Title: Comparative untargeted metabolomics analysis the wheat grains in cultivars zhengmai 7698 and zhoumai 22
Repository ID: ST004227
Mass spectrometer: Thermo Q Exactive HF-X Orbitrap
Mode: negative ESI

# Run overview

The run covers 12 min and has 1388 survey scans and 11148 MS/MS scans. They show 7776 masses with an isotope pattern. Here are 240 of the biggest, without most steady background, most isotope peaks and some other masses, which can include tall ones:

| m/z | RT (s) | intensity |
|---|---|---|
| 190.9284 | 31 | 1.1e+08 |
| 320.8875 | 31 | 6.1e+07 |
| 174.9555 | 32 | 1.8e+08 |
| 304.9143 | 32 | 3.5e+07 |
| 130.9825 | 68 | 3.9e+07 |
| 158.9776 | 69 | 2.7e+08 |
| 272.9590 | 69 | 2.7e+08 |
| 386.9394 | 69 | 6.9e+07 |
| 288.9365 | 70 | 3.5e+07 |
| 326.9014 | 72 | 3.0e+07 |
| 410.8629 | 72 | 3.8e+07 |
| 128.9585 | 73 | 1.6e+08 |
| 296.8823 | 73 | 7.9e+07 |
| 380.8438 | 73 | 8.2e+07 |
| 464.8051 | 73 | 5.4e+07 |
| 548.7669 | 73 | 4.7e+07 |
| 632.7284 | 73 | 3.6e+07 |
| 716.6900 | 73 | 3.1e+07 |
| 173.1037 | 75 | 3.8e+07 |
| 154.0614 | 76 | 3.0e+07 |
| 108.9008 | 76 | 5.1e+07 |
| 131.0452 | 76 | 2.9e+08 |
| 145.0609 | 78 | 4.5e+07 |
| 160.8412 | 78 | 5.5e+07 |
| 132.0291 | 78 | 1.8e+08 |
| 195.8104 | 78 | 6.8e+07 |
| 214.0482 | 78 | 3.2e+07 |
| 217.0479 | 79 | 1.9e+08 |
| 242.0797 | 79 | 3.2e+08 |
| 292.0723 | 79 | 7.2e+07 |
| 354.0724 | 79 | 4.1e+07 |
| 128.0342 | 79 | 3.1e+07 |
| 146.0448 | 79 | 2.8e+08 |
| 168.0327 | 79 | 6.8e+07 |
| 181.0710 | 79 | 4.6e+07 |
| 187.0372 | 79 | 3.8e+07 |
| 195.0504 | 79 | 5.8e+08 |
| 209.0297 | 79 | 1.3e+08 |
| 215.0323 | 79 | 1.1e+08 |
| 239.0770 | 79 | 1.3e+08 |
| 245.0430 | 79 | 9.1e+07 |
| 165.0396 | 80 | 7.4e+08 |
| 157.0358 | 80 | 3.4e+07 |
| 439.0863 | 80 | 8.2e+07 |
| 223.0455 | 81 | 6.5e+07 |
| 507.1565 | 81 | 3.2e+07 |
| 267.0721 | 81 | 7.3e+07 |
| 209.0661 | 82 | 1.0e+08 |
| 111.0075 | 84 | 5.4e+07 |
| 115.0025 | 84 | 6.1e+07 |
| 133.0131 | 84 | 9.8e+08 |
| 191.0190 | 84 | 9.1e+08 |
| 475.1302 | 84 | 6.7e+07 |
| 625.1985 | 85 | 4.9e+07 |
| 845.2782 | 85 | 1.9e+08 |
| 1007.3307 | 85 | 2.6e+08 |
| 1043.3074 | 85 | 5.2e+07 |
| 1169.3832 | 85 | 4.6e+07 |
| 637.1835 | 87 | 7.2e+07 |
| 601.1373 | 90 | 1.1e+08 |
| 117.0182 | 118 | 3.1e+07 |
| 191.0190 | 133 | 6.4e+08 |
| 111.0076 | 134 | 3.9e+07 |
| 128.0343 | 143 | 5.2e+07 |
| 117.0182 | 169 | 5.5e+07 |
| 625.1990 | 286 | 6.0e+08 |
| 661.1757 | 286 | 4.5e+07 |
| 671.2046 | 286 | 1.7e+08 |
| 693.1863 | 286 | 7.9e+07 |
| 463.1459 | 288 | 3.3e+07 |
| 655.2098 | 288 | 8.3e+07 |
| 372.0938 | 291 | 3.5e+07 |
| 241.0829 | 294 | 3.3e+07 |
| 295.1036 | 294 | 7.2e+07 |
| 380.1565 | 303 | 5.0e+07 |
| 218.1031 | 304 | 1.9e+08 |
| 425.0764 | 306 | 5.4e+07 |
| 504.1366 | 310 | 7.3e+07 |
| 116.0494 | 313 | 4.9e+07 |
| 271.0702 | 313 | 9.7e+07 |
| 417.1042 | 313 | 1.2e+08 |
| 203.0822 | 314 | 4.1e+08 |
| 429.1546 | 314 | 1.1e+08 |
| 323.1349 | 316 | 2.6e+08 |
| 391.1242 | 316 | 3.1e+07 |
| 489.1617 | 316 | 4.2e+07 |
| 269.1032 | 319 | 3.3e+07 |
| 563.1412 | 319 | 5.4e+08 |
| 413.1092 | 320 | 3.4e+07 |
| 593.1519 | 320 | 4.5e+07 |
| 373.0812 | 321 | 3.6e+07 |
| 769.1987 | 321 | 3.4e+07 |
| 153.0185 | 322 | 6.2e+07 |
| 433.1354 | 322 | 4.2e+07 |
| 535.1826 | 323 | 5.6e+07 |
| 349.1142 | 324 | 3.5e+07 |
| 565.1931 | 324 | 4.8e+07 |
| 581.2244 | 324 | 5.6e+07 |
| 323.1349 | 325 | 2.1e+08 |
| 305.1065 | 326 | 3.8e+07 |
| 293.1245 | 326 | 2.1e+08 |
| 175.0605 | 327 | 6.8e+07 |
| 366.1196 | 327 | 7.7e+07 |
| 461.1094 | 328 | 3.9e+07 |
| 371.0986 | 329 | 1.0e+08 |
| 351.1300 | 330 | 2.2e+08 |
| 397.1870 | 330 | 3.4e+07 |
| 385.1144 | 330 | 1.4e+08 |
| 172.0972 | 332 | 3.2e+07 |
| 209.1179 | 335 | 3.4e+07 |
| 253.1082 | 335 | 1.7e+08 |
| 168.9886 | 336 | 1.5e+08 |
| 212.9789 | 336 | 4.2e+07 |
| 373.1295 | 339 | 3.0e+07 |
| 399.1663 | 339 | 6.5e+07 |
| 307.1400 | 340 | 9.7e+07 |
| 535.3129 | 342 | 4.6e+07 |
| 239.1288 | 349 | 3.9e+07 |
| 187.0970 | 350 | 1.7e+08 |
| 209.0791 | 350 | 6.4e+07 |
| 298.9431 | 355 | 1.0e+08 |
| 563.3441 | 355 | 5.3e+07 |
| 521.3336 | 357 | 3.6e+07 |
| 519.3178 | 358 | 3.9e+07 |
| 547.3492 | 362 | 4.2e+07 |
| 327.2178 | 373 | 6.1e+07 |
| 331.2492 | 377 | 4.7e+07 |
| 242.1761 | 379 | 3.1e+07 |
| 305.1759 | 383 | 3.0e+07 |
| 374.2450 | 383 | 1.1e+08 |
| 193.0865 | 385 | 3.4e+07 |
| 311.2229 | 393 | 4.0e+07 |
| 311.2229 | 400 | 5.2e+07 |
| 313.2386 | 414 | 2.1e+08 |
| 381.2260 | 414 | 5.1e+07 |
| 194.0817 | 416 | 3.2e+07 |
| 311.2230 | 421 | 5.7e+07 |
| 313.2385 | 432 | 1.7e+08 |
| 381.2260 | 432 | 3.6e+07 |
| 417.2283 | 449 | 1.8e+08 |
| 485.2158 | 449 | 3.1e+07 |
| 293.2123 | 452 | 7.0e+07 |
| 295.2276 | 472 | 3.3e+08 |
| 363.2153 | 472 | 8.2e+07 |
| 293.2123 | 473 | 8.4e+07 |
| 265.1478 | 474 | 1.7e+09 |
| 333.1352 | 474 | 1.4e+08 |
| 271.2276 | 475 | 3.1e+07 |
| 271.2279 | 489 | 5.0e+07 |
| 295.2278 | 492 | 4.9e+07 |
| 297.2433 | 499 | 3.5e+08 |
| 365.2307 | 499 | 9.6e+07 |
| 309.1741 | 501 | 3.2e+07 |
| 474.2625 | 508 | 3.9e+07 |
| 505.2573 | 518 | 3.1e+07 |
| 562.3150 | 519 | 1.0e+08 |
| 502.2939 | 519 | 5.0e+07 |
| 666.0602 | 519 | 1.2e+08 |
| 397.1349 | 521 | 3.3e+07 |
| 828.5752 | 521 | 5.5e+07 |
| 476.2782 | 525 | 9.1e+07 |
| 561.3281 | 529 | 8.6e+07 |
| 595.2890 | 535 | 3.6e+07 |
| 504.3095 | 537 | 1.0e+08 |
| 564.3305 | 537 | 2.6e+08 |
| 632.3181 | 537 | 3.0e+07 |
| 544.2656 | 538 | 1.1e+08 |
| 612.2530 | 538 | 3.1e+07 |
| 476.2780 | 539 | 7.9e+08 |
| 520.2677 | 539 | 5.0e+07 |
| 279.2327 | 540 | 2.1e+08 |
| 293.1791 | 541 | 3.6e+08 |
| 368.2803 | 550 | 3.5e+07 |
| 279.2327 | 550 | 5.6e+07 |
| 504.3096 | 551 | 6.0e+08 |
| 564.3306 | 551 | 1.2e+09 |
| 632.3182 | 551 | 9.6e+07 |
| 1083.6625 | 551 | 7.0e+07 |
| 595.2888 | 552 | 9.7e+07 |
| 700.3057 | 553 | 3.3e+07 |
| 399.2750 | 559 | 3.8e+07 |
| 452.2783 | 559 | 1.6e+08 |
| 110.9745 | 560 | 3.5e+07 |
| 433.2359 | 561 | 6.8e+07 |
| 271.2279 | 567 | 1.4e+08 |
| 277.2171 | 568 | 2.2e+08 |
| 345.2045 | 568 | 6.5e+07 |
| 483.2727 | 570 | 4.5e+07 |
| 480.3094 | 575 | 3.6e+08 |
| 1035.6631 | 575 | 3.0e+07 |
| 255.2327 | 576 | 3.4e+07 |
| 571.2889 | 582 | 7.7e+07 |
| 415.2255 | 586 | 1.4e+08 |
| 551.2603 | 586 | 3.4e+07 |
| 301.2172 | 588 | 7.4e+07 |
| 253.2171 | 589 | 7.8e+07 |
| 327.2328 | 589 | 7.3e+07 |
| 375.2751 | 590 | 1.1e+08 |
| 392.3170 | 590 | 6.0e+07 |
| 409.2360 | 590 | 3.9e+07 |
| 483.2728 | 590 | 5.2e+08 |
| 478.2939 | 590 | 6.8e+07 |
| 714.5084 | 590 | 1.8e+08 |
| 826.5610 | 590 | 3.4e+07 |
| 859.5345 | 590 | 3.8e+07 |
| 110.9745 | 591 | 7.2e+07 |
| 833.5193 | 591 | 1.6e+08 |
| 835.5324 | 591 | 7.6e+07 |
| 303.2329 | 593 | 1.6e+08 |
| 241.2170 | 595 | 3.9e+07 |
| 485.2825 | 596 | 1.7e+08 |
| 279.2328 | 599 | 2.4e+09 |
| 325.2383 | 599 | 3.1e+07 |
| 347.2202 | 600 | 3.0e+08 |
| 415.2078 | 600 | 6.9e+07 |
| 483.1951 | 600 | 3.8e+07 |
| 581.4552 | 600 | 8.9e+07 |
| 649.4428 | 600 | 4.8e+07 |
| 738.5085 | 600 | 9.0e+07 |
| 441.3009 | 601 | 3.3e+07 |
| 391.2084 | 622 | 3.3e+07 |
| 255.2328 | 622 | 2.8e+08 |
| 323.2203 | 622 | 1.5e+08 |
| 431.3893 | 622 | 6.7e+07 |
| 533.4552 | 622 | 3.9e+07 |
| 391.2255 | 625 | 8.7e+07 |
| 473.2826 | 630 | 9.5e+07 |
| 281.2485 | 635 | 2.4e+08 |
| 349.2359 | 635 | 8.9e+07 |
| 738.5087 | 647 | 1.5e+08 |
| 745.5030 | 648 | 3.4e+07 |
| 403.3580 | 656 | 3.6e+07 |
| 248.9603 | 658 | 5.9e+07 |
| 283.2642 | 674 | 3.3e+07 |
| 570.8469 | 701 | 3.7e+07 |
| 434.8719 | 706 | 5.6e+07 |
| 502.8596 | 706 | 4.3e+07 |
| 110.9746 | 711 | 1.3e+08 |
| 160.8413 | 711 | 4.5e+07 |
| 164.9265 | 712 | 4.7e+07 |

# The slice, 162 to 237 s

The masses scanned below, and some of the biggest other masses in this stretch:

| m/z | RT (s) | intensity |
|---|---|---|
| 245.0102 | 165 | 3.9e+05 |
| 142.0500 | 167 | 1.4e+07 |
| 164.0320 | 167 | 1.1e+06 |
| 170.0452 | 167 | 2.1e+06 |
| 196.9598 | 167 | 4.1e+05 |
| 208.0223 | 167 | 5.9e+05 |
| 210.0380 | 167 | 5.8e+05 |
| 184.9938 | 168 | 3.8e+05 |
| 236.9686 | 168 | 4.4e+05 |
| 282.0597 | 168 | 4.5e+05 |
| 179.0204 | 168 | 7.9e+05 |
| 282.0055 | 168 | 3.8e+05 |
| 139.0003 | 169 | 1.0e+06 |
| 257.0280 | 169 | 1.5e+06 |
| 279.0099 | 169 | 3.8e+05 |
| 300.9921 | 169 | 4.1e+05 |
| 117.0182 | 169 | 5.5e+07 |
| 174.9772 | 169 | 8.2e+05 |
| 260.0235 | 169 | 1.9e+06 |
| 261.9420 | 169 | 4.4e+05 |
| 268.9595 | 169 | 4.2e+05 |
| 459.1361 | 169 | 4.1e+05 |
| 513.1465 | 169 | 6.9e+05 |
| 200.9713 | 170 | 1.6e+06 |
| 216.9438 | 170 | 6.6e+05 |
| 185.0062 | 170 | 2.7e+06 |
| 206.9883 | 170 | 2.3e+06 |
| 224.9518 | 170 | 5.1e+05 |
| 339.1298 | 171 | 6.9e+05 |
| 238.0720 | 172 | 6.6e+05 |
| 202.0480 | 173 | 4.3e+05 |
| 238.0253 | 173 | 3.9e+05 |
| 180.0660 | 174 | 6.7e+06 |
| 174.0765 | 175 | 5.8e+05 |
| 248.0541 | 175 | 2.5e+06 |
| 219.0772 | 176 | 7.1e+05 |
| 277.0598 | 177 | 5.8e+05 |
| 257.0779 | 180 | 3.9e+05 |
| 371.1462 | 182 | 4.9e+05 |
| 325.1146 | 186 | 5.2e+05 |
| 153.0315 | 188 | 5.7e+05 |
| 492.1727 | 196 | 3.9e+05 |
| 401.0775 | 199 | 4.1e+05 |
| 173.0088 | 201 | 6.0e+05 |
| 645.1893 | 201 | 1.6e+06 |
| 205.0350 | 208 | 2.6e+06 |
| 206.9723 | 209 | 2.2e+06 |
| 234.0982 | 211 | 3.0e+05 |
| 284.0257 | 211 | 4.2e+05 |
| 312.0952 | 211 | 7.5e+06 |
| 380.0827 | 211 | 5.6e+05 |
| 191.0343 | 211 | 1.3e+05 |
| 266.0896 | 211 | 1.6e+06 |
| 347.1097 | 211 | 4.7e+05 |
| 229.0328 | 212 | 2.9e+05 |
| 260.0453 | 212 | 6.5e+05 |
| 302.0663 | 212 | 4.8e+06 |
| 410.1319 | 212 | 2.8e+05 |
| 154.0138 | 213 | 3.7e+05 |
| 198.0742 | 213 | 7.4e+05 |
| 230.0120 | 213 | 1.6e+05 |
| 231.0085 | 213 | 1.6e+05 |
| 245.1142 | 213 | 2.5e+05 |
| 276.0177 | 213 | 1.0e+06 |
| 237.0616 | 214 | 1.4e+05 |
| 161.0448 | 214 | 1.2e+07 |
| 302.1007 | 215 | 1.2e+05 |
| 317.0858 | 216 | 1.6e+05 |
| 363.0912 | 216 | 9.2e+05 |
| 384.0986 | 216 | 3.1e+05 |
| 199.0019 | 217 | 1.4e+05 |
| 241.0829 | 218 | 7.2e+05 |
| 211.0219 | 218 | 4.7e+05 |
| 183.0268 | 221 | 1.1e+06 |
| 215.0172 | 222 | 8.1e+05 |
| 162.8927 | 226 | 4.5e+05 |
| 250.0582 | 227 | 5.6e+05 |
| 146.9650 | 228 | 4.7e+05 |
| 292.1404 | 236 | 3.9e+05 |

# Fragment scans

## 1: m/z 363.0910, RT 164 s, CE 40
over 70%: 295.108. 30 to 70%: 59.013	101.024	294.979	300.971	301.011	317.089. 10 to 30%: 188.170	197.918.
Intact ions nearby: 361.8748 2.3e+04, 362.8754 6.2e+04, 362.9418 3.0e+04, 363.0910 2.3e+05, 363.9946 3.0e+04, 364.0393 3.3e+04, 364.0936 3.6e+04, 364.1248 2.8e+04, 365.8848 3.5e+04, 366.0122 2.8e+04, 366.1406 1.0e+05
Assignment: Composition C12H20NaO11-; not identified further. This ion alone may not settle the call. Some main peaks are unassigned, so the spectrum may be mixed.

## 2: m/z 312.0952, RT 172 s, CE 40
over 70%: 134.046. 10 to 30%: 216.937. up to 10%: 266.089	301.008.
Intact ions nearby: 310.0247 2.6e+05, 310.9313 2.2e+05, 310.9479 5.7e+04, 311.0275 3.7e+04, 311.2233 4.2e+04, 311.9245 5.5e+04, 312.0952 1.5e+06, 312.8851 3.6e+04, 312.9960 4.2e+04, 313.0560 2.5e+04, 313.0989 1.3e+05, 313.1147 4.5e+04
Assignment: Composition C11H14N5O6-; not identified further. Estimated probability 0.95.
Peak assignments:
- 134.046 = C5H4N5-

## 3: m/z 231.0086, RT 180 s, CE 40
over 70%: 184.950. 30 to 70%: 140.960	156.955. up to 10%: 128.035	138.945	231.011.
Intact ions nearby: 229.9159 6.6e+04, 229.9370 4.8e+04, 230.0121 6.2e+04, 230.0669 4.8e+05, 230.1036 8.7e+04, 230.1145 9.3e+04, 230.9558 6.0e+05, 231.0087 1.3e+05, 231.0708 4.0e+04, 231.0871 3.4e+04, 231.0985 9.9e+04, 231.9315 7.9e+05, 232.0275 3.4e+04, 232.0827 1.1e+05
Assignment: Reads as inorganic or metal-containing ion. Estimated probability 0.80. The spectrum may be mixed.

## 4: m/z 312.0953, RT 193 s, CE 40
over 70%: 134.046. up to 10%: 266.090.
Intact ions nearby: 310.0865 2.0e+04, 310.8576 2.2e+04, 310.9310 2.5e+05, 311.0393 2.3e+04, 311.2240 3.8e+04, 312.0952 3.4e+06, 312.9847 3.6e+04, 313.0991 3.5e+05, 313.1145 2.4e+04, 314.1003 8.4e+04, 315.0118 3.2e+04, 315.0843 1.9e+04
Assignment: Composition C11H14N5O6-; not identified further. Estimated probability 0.99.
Peak assignments:
- 134.046 = C5H4N5-

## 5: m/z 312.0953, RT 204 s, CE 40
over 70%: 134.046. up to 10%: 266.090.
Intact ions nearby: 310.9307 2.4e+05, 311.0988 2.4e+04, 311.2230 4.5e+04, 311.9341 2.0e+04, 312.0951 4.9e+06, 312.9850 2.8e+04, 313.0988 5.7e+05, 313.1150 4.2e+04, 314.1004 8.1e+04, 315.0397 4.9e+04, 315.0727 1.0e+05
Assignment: Composition C11H14N5O6-; not identified further. Estimated probability 0.99.
Peak assignments:
- 134.046 = C5H4N5-

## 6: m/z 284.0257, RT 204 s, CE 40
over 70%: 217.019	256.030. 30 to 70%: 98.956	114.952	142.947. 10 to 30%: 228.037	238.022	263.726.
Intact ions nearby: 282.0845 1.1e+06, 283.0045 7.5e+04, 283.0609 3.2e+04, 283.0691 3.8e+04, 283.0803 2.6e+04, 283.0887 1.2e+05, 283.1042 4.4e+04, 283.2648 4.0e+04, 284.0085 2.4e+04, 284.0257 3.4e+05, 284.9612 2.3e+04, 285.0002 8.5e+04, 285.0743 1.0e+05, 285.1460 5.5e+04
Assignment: Neutral losses: CO to 256.030. Tentative formulas, best first: C11H11ClN3O2S-, score 0.11.

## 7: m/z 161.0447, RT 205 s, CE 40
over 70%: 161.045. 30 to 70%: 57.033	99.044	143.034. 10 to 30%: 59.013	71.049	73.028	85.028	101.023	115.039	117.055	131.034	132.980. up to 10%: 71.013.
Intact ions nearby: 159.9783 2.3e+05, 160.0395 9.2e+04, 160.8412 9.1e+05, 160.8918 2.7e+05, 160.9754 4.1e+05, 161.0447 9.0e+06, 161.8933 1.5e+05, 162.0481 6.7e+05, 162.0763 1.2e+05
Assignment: Composition C6H9O5-; not identified further. Estimated probability 1.00. Likely class: Fatty Acyls.
Peak assignments:
- 57.033 = C3H5O-
- 59.013 = C2H3O2-
- 71.013 = C3H3O2-
- 71.049 = C4H7O-
- 73.028 = C3H5O2-
- 85.028 = C4H5O2-
- 99.044 = C5H7O2-
- 101.023 = C4H5O3-
- 115.039 = C5H7O3-
- 117.055 = C5H9O3-
- 131.034 = C5H7O4-
- 143.034 = C6H7O4-
- 161.045 = precursor

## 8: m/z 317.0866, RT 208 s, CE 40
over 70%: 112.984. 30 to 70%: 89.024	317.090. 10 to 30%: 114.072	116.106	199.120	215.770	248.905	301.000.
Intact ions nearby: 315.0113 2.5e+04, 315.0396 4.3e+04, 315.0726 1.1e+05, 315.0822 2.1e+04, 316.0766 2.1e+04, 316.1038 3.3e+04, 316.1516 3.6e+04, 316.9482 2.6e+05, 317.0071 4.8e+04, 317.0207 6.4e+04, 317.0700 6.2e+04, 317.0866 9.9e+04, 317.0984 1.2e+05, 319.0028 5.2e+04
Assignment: Tentative composition C11H18NaO9-. This ion alone may not settle the call. Estimated probability 0.58. The spectrum may be mixed.
Peak assignments:
- 89.024 = C3H5O3-
- 112.984 = C2H2NaO4-

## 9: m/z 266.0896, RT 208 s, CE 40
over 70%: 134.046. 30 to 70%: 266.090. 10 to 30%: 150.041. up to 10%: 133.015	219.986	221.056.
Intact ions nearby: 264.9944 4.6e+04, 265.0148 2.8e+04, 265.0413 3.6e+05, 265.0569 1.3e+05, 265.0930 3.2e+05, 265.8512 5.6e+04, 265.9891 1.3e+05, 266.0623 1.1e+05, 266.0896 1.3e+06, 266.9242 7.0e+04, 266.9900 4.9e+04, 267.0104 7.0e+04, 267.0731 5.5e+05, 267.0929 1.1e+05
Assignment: This mass peaks at the same time as that of scan 2, and the two masses fit one molecule, C10H13N5O4, as [M+HCOO]- there and [M-H]- here. Likely Adenosine, Nc1ncnc2c1ncn2C1OC(CO)C(O)C1O or a close isomer (C10H13N5O4, [M-H]-). Estimated probability 0.70. Likely class: Purine nucleosides.
Possible structures for C10H13N5O4 [M-H]- (probability):
- Adenosine, Nc1ncnc2c1ncn2C1OC(CO)C(O)C1O: 25%
- Nc1nncc2c1ncn2C1OC(CO)C(O)C1O: 3%
- other: 72%
Peak assignments:
- 134.046 = C5H4N5-
- 150.041 = C5H4N5O-
- 266.090 = precursor

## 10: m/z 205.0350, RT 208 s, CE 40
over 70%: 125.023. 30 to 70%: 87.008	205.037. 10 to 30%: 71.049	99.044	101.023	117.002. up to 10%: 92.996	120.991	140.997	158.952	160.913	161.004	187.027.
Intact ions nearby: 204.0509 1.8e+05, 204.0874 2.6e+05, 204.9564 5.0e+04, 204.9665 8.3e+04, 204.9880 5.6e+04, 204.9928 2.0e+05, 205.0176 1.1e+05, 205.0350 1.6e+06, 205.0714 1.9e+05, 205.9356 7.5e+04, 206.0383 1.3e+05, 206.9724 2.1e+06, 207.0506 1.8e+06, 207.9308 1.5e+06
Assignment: Composition C7H9O7-; not identified further. Estimated probability 1.00. Likely class: Carboxylic acids and derivatives.
Peak assignments:
- 71.049 = C4H7O-
- 87.008 = C3H3O3-
- 99.044 = C5H7O2-
- 101.023 = C4H5O3-
- 125.023 = C6H5O3-

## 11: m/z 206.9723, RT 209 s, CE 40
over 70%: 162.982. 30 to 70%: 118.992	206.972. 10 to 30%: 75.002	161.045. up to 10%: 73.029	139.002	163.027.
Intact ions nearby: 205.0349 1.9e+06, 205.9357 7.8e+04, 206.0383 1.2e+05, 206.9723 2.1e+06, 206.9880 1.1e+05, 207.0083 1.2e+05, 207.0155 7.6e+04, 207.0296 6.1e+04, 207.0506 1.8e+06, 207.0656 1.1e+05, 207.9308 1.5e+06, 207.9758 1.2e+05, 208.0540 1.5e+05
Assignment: Neutral losses: CO2 to 162.982. The spectrum may be mixed.

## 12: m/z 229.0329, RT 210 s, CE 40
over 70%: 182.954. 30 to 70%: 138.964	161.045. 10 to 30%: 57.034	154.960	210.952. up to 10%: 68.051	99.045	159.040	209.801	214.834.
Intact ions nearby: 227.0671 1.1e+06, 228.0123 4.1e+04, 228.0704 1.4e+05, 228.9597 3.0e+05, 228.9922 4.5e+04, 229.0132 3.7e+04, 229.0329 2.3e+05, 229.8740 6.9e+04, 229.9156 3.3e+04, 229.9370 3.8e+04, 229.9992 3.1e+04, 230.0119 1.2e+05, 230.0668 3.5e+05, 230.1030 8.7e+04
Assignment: Composition C7H10NaO7-; not identified further. This ion alone may not settle the call. The spectrum may be mixed.

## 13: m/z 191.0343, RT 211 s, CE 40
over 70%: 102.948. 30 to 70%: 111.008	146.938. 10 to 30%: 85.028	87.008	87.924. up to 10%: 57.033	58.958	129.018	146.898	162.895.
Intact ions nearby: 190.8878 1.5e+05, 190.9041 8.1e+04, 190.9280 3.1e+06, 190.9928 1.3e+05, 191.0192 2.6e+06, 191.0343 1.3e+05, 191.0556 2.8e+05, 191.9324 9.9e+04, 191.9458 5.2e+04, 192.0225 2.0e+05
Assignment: Reads as inorganic or metal-containing ion. Estimated probability 0.80. The spectrum may be mixed.

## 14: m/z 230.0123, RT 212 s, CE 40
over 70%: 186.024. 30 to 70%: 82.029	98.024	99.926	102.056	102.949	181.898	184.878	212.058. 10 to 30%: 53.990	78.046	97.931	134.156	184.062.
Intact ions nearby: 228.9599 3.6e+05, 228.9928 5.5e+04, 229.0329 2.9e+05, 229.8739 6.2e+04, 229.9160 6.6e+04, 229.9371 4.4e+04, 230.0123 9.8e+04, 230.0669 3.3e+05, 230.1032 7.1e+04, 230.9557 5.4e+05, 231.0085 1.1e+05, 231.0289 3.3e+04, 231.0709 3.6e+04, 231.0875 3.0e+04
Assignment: Reads as inorganic or metal-containing ion. This scan alone may not settle the call. Estimated probability 0.78. The spectrum may be mixed.

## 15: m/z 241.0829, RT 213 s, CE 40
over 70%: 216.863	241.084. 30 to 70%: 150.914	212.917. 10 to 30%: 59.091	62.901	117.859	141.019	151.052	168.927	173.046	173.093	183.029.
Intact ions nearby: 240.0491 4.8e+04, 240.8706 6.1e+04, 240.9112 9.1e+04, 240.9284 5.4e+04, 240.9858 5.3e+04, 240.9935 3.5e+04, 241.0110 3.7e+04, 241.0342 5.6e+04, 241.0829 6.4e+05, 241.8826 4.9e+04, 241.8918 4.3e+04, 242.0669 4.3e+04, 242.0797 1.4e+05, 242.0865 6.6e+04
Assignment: Reads as inorganic or metal-containing ion. This scan alone may not settle the call. Estimated probability 0.78.

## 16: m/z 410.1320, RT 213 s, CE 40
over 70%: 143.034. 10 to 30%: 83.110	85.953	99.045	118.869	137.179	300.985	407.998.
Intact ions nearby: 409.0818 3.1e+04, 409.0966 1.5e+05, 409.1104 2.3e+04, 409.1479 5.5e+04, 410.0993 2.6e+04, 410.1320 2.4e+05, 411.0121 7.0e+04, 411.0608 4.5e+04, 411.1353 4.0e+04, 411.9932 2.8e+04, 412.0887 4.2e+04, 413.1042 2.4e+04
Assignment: Tentative formulas, best first: C15H24NO12-, score 0.08.

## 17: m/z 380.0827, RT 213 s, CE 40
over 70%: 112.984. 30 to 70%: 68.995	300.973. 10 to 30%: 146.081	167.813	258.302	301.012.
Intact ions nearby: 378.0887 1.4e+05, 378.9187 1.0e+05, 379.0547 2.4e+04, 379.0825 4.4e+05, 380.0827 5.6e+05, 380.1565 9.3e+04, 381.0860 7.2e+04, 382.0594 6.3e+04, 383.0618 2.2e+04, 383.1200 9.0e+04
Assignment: Comes out with scan 9, and together they fit one molecule, C10H13N5O4, as [M-H]- there and [M+CF3COO]- here. From this scan alone: Tentative composition C12H15N5NaO8-. This ion alone may not settle the call. Estimated probability 0.68.
Peak assignments:
- 68.995 = CH2NaO2-
- 112.984 = C2H2NaO4-
- 146.081 = C6H12NO3-

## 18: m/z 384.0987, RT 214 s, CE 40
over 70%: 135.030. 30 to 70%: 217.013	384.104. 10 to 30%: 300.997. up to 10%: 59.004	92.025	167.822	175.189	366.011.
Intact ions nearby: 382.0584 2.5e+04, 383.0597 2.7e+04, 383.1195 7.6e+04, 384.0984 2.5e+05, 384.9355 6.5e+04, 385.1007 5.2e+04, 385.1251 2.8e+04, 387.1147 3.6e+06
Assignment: [M-H]- of C14H19N5O6S, probably NC(CCSCC1OC(n2cnc3c(O)ncnc32)C(O)C1O)C(=O)O. Estimated probability 0.70.
Possible structures for C14H19N5O6S [M-H]- (probability):
- NC(CCSCC1OC(n2cnc3c(O)ncnc32)C(O)C1O)C(=O)O: 70%
- other: 30%
Peak assignments:
- 92.025 = C4H2N3-
- 135.030 = C5H3N4O- (piece *n1cnc2c(O)ncnc21)

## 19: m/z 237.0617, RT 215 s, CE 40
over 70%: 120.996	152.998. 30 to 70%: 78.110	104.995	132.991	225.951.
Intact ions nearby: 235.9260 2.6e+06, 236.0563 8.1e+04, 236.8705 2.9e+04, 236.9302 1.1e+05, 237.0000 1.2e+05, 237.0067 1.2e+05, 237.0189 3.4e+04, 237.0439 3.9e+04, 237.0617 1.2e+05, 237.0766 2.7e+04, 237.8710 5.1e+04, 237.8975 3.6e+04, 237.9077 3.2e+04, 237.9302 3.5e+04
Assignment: Tentative composition C8H13O8-. This scan alone may not settle the call. Some main peaks are unassigned, so the spectrum may be mixed. The spectrum may be mixed.

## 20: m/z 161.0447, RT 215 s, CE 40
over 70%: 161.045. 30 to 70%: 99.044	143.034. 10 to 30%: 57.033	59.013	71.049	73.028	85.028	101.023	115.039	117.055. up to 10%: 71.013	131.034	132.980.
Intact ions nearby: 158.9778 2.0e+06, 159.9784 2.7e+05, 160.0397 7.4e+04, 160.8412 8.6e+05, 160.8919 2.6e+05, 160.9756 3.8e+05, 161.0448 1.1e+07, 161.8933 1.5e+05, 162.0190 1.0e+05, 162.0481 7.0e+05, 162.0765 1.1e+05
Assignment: Composition C6H9O5-; not identified further. Estimated probability 1.00. Likely class: Fatty Acyls.
Peak assignments:
- 57.033 = C3H5O-
- 59.013 = C2H3O2-
- 71.013 = C3H3O2-
- 71.049 = C4H7O-
- 73.028 = C3H5O2-
- 85.028 = C4H5O2-
- 99.044 = C5H7O2-
- 101.023 = C4H5O3-
- 115.039 = C5H7O3-
- 117.055 = C5H9O3-
- 131.034 = C5H7O4-
- 143.034 = C6H7O4-
- 161.045 = precursor

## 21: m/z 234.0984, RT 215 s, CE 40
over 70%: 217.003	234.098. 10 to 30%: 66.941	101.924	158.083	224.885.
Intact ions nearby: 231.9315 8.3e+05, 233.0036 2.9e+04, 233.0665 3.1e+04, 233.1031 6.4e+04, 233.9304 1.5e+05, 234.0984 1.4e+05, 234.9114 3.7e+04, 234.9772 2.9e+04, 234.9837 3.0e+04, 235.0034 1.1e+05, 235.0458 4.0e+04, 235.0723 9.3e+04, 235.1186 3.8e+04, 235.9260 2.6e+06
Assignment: Tentative composition C9H16NO6-. This scan alone may not settle the call. Some main peaks are unassigned, so the spectrum may be mixed. The spectrum may be mixed.

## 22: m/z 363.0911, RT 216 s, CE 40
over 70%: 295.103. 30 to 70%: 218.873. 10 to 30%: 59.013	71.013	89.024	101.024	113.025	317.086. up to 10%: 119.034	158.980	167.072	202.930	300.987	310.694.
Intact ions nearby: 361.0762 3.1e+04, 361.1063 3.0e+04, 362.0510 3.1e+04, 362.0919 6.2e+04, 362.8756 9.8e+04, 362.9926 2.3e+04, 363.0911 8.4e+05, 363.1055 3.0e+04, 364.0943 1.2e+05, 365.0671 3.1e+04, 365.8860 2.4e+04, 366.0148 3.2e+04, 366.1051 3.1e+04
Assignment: Composition C12H20NaO11-; not identified further. This ion alone may not settle the call.

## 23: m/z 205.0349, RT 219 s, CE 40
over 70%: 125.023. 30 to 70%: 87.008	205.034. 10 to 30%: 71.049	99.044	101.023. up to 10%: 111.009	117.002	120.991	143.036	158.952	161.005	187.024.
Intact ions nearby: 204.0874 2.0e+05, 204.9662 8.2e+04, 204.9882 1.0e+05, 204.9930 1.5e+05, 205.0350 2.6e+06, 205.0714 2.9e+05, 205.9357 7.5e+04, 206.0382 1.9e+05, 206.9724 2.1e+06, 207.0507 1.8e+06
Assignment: Composition C7H9O7-; not identified further. Estimated probability 1.00. Likely class: Carboxylic acids and derivatives.
Peak assignments:
- 71.049 = C4H7O-
- 87.008 = C3H3O3-
- 99.044 = C5H7O2-
- 101.023 = C4H5O3-
- 111.009 = C5H3O3-
- 125.023 = C6H5O3-
- 187.024 = C7H7O6-
- 205.034 = precursor

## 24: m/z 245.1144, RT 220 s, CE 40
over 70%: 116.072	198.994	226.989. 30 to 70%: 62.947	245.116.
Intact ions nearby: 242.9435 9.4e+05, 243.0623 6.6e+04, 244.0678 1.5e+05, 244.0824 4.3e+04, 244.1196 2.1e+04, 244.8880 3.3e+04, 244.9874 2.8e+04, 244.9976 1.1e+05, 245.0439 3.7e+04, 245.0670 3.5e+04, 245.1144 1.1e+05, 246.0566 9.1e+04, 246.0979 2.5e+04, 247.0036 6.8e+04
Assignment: Tentative composition C10H17N2O5-. This scan alone may not settle the call. The spectrum may be mixed.

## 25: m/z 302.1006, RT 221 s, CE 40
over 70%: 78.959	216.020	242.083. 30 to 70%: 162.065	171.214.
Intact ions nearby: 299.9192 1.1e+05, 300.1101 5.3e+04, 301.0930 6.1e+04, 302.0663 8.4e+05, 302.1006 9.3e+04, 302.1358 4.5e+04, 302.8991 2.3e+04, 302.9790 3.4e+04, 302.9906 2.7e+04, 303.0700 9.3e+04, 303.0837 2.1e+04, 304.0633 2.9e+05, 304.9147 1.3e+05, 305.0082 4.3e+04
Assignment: Tentative composition C9H21NO8P-. The spectrum may be mixed.

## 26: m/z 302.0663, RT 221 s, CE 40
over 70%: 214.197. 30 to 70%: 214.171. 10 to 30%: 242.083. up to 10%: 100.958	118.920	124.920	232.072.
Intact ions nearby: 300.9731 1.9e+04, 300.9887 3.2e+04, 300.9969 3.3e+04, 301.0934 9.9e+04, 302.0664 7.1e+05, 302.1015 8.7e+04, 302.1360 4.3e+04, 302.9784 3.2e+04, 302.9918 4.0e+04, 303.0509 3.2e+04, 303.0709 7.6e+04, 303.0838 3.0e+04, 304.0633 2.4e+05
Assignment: This mass peaks at the same time as that of scan 9, and the two masses fit one molecule, C10H13N5O4, as [M-H]- there and [M+Cl]- here. The ion is then C10H13ClN5O4-.

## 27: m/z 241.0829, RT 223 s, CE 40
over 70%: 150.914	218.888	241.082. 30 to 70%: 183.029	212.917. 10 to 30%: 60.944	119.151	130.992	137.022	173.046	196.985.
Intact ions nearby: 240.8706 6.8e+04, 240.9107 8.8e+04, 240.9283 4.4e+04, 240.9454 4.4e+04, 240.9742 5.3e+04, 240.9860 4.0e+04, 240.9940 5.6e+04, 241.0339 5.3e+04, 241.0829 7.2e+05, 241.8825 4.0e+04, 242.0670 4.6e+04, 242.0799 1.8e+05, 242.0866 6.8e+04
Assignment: Reads as inorganic or metal-containing ion. This scan alone may not settle the call. Estimated probability 0.78.

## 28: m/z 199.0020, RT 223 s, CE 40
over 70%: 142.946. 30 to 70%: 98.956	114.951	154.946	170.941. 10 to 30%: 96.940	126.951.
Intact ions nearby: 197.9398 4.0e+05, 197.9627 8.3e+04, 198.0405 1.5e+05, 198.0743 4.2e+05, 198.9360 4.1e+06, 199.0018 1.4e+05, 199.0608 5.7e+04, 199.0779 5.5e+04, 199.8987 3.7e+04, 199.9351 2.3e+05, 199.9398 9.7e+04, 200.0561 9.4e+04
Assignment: Reads as inorganic or metal-containing ion. Estimated probability 0.80. The spectrum may be mixed.

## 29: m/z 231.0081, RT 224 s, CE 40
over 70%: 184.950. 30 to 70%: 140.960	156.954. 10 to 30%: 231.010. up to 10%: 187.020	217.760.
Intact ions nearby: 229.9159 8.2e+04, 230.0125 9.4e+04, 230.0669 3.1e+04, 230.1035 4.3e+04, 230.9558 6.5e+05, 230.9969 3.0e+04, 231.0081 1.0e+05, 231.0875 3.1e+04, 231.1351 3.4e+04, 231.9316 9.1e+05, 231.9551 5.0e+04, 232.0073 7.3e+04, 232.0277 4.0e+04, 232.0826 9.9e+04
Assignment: Reads as inorganic or metal-containing ion. Estimated probability 0.80. The spectrum may be mixed.

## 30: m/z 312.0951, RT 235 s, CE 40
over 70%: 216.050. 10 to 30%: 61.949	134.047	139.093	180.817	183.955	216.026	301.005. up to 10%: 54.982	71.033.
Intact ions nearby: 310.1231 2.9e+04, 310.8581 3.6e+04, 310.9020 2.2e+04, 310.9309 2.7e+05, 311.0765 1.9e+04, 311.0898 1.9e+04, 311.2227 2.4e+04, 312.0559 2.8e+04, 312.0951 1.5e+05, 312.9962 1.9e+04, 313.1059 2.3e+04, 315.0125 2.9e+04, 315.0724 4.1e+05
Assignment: This mass peaks at the same time as that of scan 9, and together they fit one molecule, C10H13N5O4, as [M-H]- there and [M+HCOO]- here. The ion is then C11H14N5O6-.
Peak assignments:
- 216.026 = C6H6N3O6-
- 216.050 = C8H10NO6-

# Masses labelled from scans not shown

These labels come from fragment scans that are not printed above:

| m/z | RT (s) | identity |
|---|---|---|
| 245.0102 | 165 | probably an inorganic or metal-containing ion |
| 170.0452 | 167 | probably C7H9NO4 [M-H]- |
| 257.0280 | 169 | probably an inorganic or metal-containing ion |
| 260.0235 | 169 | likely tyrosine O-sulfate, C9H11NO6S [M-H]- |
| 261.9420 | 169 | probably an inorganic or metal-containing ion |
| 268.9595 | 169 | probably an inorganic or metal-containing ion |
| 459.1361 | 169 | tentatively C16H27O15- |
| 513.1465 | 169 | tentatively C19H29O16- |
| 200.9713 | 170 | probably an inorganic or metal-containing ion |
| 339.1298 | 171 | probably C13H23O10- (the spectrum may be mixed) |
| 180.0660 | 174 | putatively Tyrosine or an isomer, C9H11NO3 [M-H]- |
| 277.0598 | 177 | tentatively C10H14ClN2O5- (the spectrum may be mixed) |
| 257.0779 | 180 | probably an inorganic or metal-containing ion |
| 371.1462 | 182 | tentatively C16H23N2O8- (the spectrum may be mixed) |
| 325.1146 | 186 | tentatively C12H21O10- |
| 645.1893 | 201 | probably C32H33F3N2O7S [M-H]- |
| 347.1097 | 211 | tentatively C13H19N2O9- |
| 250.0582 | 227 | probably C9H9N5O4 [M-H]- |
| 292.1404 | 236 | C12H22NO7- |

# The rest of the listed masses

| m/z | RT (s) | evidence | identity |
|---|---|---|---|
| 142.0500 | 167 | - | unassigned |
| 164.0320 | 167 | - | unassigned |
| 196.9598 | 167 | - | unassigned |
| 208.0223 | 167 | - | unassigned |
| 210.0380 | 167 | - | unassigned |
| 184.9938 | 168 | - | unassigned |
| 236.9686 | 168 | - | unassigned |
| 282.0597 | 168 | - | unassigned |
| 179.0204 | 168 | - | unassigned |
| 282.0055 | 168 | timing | probably [M+Na-2H]- of the molecule that gives 260.0235 (likely tyrosine O-sulfate) |
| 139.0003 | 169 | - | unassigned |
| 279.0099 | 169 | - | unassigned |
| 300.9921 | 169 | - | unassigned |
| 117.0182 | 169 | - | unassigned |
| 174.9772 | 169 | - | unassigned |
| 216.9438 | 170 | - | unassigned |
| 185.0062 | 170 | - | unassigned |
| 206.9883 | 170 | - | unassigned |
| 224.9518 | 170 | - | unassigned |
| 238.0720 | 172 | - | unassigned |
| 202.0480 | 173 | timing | probably [M+Na-2H]- of the molecule that gives 180.0660 (putatively Tyrosine or an isomer) |
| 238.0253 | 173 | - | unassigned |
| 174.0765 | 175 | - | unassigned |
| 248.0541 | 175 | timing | probably [M-H+HCOONa]- of the molecule that gives 180.0660 (putatively Tyrosine or an isomer) |
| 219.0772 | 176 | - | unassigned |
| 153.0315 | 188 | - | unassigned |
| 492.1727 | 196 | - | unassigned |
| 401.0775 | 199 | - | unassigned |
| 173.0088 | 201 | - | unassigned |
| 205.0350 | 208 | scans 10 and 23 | C7H9O7- |
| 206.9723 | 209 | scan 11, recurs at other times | unassigned (perhaps background, or a peak's tail) |
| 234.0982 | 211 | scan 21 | tentatively C9H16NO6- (the spectrum may be mixed) |
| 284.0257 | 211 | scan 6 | unassigned |
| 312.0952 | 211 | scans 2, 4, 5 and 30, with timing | probably [M+HCOO]- of the molecule that gives 266.0896 (likely Adenosine or an isomer) |
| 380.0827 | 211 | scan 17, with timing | tentatively C12H15N5NaO8-, though it may just be [M+CF3COO]- of the molecule that gives 266.0896 (likely Adenosine or an isomer) |
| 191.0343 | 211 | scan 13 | probably an inorganic or metal-containing ion |
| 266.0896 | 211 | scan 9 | likely Adenosine or an isomer, C10H13N5O4 [M-H]- |
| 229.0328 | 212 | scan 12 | probably C7H10NaO7- (the spectrum may be mixed) |
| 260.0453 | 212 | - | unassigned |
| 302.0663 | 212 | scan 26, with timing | probably [M+Cl]- of the molecule that gives 266.0896 (likely Adenosine or an isomer) |
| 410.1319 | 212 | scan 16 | unassigned |
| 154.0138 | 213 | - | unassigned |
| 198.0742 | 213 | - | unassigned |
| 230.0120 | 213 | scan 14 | probably an inorganic or metal-containing ion |
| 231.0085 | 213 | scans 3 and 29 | probably an inorganic or metal-containing ion |
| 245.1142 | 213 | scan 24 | tentatively C10H17N2O5- (the spectrum may be mixed) |
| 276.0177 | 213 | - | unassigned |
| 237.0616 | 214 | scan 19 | tentatively C8H13O8- (the spectrum may be mixed) |
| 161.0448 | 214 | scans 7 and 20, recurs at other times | C6H9O5- (perhaps background, or a peak's tail) |
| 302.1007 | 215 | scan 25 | tentatively C9H21NO8P- (the spectrum may be mixed) |
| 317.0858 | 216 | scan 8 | tentatively C11H18NaO9- (the spectrum may be mixed) |
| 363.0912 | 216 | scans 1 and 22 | probably C12H20NaO11- (the spectrum may be mixed) |
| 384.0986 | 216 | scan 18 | likely NC(CCSCC1OC(n2cnc3c(O)ncnc32)C(O)C1O)C(=O)O, C14H19N5O6S [M-H]- |
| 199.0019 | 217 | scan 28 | probably an inorganic or metal-containing ion |
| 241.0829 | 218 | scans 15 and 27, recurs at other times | probably an inorganic or metal-containing ion (perhaps background, or a peak's tail) |
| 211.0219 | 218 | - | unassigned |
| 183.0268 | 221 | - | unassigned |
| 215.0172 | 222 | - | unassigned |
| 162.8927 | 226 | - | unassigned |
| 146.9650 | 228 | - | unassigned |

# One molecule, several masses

- At 169 s, 2 masses probably come from one molecule, likely tyrosine O-sulfate (C9H11NO6S): 260.0235 [M-H]- and 282.0055 [M+Na-2H]-.
- At 174 s, 3 masses probably come from one molecule, putatively Tyrosine or an isomer (C9H11NO3): 180.0660 [M-H]-, 202.0480 [M+Na-2H]- and 248.0541 [M-H+HCOONa]-.
- At 211 s, 3 masses probably come from one molecule, likely Adenosine or an isomer (C10H13N5O4): 266.0896 [M-H]-, 312.0952 [M+HCOO]- and 302.0663 [M+Cl]-.